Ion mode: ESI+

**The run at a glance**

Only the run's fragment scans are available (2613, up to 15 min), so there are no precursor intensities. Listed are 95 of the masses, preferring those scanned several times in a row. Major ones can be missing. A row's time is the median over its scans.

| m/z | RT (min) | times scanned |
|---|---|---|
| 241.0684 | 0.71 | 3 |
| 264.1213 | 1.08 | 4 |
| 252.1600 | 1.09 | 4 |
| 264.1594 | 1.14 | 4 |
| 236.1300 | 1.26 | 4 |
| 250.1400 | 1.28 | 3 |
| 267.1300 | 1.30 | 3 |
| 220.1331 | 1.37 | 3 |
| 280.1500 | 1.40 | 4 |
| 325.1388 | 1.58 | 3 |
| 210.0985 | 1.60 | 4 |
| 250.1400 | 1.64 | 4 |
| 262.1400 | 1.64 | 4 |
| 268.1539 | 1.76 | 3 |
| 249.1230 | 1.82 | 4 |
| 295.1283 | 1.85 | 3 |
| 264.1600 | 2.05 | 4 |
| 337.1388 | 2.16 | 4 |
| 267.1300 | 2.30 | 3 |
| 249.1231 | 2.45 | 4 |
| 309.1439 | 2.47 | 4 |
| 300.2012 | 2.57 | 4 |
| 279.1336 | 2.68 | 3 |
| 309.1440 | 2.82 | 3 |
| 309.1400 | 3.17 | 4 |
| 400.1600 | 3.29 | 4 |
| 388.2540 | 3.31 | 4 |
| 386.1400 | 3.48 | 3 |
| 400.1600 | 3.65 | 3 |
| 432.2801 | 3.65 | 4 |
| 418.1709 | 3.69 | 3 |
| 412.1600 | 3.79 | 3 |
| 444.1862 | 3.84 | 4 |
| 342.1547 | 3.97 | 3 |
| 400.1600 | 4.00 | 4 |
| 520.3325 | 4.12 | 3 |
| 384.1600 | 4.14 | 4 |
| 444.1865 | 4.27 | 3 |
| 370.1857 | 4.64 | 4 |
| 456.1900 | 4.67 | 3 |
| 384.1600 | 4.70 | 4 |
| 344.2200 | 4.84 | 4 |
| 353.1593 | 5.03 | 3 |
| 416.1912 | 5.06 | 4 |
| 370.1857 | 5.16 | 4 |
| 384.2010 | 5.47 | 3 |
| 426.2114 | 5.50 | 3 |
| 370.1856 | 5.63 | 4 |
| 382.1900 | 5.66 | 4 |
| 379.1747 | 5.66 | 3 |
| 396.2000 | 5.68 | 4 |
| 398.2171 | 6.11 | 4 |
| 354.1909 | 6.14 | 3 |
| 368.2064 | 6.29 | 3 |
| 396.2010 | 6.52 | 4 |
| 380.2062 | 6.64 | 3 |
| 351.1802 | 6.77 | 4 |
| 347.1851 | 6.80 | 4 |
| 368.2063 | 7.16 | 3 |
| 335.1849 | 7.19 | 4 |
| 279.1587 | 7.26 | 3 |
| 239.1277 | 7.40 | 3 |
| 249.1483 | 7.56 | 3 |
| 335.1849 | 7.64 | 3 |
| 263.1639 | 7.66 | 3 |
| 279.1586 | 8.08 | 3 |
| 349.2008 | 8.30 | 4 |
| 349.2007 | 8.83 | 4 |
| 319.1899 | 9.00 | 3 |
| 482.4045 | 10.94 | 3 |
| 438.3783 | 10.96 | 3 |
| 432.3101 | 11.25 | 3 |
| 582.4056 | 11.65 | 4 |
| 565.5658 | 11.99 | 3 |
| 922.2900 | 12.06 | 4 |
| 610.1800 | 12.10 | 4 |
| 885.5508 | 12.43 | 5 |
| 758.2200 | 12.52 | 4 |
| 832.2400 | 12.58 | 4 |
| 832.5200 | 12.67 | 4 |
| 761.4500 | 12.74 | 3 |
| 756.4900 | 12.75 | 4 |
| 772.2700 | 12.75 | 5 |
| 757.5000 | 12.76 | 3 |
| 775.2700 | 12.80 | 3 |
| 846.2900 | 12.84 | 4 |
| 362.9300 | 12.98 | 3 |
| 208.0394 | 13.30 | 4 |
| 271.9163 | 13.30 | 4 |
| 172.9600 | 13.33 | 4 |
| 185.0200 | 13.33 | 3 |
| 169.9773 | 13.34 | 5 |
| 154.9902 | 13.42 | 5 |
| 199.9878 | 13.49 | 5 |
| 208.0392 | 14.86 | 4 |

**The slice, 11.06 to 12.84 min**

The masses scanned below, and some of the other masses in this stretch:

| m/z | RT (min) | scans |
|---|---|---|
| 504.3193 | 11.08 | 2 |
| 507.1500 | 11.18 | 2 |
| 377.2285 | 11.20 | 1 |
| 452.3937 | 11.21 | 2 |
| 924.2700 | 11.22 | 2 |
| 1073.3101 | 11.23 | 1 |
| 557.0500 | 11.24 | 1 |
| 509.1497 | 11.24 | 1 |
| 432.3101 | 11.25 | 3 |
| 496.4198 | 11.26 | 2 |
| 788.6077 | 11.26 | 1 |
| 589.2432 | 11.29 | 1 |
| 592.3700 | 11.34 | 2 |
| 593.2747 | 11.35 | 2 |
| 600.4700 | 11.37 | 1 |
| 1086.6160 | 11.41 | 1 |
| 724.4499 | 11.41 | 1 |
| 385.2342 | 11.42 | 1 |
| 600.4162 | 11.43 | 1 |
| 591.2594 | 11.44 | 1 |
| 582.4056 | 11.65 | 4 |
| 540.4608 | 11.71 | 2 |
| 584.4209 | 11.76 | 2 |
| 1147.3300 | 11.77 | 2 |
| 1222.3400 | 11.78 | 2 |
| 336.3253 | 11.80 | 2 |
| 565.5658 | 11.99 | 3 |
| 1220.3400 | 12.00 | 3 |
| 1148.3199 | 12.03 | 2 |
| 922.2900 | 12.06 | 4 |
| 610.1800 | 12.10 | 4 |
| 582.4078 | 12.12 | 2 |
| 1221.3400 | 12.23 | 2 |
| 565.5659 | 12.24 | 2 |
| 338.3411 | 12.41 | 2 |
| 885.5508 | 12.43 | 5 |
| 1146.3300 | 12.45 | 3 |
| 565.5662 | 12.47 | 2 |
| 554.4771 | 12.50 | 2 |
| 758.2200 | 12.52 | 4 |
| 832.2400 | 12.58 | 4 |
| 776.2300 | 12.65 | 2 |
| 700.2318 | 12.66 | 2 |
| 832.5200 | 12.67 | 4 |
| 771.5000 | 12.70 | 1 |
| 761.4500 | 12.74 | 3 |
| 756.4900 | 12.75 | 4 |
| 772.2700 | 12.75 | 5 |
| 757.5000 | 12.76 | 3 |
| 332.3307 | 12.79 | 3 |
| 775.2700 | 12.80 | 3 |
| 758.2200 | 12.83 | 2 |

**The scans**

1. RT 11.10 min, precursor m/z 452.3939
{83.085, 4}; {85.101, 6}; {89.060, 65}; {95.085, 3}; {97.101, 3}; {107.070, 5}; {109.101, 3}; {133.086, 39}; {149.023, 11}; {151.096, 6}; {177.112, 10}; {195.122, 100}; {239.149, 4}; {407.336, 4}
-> Ion C24H54NO6+, likely [M+NH4]+ of C24H50O6; structure open. Estimated probability 0.88.
Annotated peaks:
- 83.085 C6H11+
- 85.101 C6H13+
- 107.070 C4H11O3+
- 151.096 C6H15O4+
- 195.122 C8H19O5+
- 407.336 C22H47O6+ (C2H7N lost)
Structure candidates for C24H50O6 [M+NH4]+, most likely first:
- CCCCCCCCCCCCCCOCCOCCOCCOCCOCCO (10%)
- not listed (90%)

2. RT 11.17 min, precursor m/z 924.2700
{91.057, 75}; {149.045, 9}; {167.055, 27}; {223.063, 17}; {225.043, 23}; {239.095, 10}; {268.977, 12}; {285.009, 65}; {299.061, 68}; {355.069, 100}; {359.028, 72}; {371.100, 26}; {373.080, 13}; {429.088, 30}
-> Likely siloxane background ion. Estimated probability 0.95.

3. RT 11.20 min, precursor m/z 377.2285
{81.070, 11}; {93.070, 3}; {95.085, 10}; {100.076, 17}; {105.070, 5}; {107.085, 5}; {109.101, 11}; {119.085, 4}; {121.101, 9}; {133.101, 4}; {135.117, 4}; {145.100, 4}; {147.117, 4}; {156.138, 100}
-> Fragments with one fitting formula: 156.138 C9H18NO+, 109.101 C8H13+, 100.076 C5H10NO+, 95.085 C7H11+, 81.070 C6H9+. Candidate ion formulas, none certain: C17H33N2O7+ 0.22. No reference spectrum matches.

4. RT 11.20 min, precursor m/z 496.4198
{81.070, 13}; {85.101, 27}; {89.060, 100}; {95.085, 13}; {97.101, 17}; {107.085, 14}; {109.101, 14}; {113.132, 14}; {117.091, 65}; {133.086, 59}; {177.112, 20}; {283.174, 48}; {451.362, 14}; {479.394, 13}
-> Ion C26H58NO7+, likely [M+NH4]+ of C26H54O7; structure open. Estimated probability 0.74. Likely class: Organooxygen compounds.
Annotated peaks:
- 81.070 C6H9+
- 85.101 C6H13+
- 95.085 C7H11+
- 97.101 C7H13+
- 107.085 C8H11+
- 109.101 C8H13+
- 113.132 C8H17+
- 117.091 C6H13O2+
- 283.174 C12H27O7+
- 451.362 C24H51O7+ (C2H7N lost)
- 479.394 C26H55O7+ (NH3 lost)
Structure candidates for C26H54O7 [M+NH4]+, most likely first:
- 3,6,9,12,15,18-Hexaoxadotriacontan-1-ol, CCCCCCCCCCCCCCOCCOCCOCCOCCOCCOCCO (38%)
- not listed (62%)

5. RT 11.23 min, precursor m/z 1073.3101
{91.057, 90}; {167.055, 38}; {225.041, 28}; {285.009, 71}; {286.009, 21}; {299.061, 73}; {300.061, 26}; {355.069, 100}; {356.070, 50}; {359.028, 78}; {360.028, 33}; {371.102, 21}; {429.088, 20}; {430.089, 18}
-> Likely siloxane background ion. Estimated probability 0.95.

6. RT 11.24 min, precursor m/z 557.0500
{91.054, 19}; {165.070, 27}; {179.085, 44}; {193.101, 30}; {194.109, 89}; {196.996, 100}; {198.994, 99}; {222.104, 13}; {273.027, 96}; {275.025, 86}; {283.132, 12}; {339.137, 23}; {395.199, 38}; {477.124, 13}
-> Fragments with one fitting formula: 91.054 C7H7+. Possible markers: 91.054 (benzyl or tropylium). No confident formula. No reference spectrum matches.

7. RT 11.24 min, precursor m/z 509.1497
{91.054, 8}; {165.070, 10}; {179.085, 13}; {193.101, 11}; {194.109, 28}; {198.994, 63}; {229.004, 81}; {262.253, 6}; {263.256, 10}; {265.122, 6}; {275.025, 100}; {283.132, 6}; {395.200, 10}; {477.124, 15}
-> Neutral losses: CH4O to 477.124. Fragments with one fitting formula: 91.054 C7H7+. No confident formula. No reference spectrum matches.

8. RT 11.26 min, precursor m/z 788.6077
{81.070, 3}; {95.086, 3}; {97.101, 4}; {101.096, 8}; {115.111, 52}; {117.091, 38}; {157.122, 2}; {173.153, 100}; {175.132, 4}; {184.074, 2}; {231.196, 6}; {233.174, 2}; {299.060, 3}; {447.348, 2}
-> Ion C40H86NO13+, likely [M+NH4]+ of C40H82O13; structure open. Estimated probability 0.88. Likely class: Organooxygen compounds.
Annotated peaks:
- 101.096 C6H13O+
- 115.111 C7H15O+
- 117.091 C6H13O2+
- 173.153 C10H21O2+
Structure candidates for C40H82O13 [M+NH4]+, most likely first:
- CCCCOCC(C)OCC(C)OCC(C)OCC(C)OCC(C)OCC(C)OCC(C)OCC(C)OCC(C)OCC(C)OCC(C)OCC(C)O (49%)
- CCCCOC(C)COC(C)COC(C)COC(C)COC(C)COC(C)COC(C)COC(C)COC(C)COC(C)COC(C)COC(C)CO (15%)
- not listed (36%)

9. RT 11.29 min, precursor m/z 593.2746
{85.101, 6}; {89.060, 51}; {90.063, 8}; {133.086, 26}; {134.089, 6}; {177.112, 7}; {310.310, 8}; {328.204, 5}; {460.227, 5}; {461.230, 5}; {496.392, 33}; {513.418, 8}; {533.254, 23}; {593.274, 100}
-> Ion C35H37N4O5+, likely [M+H]+ of C35H36N4O5; structure open. Estimated probability 0.75.
Annotated peaks:
- 85.101 C6H13+
- 460.227 C32H30NO2+
- 533.254 C33H33N4O3+ (C2H4O2 lost)
- 593.274 C35H37N4O5+ (precursor)

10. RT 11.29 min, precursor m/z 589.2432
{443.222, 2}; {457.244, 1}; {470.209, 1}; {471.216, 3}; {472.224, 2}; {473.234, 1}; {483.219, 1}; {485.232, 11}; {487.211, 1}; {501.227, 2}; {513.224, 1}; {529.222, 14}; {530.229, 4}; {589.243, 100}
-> Ion formula probably C35H33N4O5+. Estimated probability 0.54.
Annotated peaks:
- 487.211 C31H27N4O2+
- 501.227 C32H29N4O2+ (C3H4O3 lost)
- 529.222 C33H29N4O3+ (C2H4O2 lost)
- 530.229 C33H30N4O3+•
- 589.243 C35H33N4O5+ (precursor)
Structure candidates for C35H32N4O5 [M+H]+, most likely first:
- C=CC1=C(C)c2cc3[nH]c(c(C=CC(=O)O)c3C)c3c4nc(cc5[nH]c(cc1n2)c(C)c5CC)C(C)=C4C(=O)C3C(=O)OC (27%)
- not listed (73%)

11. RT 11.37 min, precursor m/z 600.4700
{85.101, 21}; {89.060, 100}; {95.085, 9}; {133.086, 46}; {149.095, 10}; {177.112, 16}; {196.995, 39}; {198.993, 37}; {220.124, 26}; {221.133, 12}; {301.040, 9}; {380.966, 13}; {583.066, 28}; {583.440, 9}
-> Tentatively Polidocanol, CCCCCCCCCCCCOCCOCCOCCOCCOCCOCCOCCOCCOCCO or a related isomer (C30H62O10, [M+NH4]+). A better scan would help confirm this. Estimated probability 0.67.
Annotated peaks:
- 85.101 C6H13+
- 89.060 C4H9O2+
- 95.085 C7H11+
- 149.095 C10H13O+
- 177.112 C8H17O4+
- 220.124 C17H16+•
- 221.133 C17H17+
- 583.440 C30H63O10+ (NH3 lost)
Structure candidates for C30H62O10 [M+NH4]+, most likely first:
- Polidocanol, CCCCCCCCCCCCOCCOCCOCCOCCOCCOCCOCCOCCOCCO (37%)
- not listed (63%)

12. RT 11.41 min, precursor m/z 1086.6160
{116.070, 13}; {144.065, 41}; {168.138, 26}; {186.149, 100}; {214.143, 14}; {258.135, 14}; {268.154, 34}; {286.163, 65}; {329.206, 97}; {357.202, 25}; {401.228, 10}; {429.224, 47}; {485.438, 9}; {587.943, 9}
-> Ion formula probably C51H88N7O18+. Estimated probability 0.72.
Annotated peaks:
- 116.070 C5H10NO2+
- 144.065 C6H10NO3+
- 168.138 C10H18NO+
- 186.149 C10H20NO2+
- 214.143 C11H20NO3+
- 258.135 C13H16N5O+
- 268.154 C14H22NO4+
- 286.163 C12H22N4O4+•
- 329.206 C16H29N2O5+
- 429.224 C21H29N6O4+

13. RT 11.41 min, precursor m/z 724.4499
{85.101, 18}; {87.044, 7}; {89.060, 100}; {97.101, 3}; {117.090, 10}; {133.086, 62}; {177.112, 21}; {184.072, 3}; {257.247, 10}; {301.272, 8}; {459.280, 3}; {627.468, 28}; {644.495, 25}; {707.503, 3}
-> Tentatively CCCCCCCCCCCCOCCOCCOCCOCCOCCOCCOCCOCCOCCOCCOS(=O)(=O)O or a related isomer (C32H66O14S, [M+NH4]+). Estimated probability 0.66. Likely class: Organic sulfuric acids and derivatives.
Annotated peaks:
- 85.101 C6H13+
- 87.044 C4H7O2+
- 89.060 C4H9O2+
- 117.090 C6H13O2+
- 177.112 C8H17O4+
- 257.247 C16H33O2+
- 301.272 C18H37O3+
- 627.468 C32H67O11+ (H3NO3S lost)

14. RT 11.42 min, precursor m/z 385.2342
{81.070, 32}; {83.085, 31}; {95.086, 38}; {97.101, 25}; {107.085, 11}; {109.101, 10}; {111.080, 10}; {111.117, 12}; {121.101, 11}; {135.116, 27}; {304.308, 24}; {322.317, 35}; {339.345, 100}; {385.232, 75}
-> Fragments with one fitting formula: 135.116 C10H15+, 111.117 C8H15+, 111.080 C7H11O+, 109.101 C8H13+, 107.085 C8H11+, 97.101 C7H13+, 95.086 C7H11+, 83.085 C6H11+, 81.070 C6H9+. No confident formula. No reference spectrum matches.

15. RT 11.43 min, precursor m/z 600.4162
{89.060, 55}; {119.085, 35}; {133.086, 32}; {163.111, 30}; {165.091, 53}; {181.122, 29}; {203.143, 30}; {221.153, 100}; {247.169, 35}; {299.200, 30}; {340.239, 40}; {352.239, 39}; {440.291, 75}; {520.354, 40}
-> Fragments with one fitting formula: 163.111 C11H15O+, 119.085 C9H11+, 89.060 C4H9O2+. Possible markers: 89.060 (polyethylene glycol unit). No confident formula. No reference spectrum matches.

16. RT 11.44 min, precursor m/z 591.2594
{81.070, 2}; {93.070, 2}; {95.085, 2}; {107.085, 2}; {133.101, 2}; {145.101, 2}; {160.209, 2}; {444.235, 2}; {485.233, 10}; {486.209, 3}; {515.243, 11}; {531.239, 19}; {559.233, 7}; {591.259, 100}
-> Ion formula probably C35H35N4O5+. Estimated probability 0.68.
Annotated peaks:
- 81.070 C6H9+
- 93.070 C7H9+
- 95.085 C7H11+
- 107.085 C8H11+
- 515.243 C33H31N4O2+ (C2H4O3 lost)
- 531.239 C33H31N4O3+ (C2H4O2 lost)
- 559.233 C34H31N4O4+ (CH4O lost)
- 591.259 C35H35N4O5+ (precursor)

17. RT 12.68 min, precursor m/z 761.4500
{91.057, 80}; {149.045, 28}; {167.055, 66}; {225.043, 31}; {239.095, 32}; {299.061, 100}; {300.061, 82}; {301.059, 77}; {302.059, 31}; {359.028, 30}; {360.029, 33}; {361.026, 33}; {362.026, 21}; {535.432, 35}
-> A weak lead: SQDG 28:0, C37H70O12S, [M+Na]+. This ion alone may not settle the call. Estimated probability 0.67.
Annotated peaks:
- 91.057 C4H11S+
- 149.045 C5H9O5+
- 167.055 C5H11O6+
- 225.043 C7H13O6S+
- 239.095 C9H19O5S+
- 299.061 C9H15O11+
- 301.059 C9H17O9S+
- 359.028 C10H15O12S+
- 535.432 C31H60NaO5+

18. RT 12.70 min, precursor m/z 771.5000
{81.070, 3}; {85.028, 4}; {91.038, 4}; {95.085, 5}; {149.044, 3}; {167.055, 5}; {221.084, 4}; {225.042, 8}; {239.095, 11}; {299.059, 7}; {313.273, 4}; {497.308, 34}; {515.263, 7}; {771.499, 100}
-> Fragments with one fitting formula: 149.044 C5H9O5+, 95.085 C7H11+, 91.038 C3H7O3+, 85.028 C4H5O2+, 81.070 C6H9+. No confident formula. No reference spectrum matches.

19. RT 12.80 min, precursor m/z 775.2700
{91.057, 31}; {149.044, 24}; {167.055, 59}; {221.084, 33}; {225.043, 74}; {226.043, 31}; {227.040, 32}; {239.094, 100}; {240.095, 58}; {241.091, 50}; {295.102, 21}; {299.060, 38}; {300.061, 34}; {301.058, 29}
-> Fragments with one fitting formula: 149.044 C5H9O5+. No confident formula. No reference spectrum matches.

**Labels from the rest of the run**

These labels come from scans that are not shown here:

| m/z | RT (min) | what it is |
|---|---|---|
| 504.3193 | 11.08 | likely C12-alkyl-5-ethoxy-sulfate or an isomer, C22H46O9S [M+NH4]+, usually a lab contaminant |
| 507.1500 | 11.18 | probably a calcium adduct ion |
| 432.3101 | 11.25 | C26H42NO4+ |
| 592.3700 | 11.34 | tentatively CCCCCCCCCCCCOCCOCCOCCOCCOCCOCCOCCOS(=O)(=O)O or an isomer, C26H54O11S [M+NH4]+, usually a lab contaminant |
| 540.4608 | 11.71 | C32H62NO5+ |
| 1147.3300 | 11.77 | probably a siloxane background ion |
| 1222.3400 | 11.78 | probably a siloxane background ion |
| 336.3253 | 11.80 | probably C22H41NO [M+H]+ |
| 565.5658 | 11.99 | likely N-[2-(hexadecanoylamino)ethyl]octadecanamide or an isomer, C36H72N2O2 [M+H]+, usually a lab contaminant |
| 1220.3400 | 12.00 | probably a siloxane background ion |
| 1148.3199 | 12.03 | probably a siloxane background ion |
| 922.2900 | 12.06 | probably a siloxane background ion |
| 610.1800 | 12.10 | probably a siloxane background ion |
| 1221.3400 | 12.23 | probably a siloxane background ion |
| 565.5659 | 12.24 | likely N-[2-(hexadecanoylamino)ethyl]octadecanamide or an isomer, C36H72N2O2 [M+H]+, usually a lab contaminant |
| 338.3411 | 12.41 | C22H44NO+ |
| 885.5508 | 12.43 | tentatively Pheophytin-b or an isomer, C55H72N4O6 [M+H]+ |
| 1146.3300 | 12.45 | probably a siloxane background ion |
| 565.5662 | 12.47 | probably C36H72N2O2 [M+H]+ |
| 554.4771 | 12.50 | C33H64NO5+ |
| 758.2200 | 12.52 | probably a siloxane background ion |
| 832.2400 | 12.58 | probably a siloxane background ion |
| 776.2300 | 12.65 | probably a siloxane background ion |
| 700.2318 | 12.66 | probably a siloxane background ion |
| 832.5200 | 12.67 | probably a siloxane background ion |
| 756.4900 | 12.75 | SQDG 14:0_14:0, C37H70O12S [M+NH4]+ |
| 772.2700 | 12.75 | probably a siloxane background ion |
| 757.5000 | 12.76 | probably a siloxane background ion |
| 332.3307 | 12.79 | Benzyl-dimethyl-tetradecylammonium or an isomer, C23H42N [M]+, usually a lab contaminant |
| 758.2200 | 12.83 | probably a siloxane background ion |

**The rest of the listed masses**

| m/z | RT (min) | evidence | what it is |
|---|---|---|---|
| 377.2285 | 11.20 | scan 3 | unassigned |
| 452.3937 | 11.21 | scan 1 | probably C24H50O6 [M+NH4]+, in a PEG-type series, so probably a contaminant |
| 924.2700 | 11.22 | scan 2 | probably a siloxane background ion |
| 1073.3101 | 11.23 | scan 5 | probably a siloxane background ion |
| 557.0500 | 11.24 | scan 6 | unassigned |
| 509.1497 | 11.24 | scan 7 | unassigned |
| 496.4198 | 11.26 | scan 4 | probably C26H54O7 [M+NH4]+, in a PEG-type series, so probably a contaminant |
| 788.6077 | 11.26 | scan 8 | probably C40H82O13 [M+NH4]+ |
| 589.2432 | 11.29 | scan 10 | tentatively C35H33N4O5+ |
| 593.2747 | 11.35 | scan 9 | probably C35H36N4O5 [M+H]+ |
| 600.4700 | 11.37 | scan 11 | tentatively Polidocanol or an isomer, C30H62O10 [M+NH4]+, usually a lab contaminant |
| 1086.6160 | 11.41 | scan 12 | tentatively C51H88N7O18+ |
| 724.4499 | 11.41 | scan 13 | tentatively CCCCCCCCCCCCOCCOCCOCCOCCOCCOCCOCCOCCOCCOCCOS(=O)(=O)O or an isomer, C32H66O14S [M+NH4]+, usually a lab contaminant |
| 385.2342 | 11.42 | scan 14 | unassigned |
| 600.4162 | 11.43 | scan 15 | unassigned |
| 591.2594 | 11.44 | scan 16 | tentatively C35H35N4O5+ |
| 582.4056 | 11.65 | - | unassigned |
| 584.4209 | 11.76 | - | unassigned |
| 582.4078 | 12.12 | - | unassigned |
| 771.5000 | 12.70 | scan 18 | unassigned |
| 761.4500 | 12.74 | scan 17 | tentatively SQDG 28:0, C37H70O12S [M+Na]+ |
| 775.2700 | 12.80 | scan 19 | unassigned |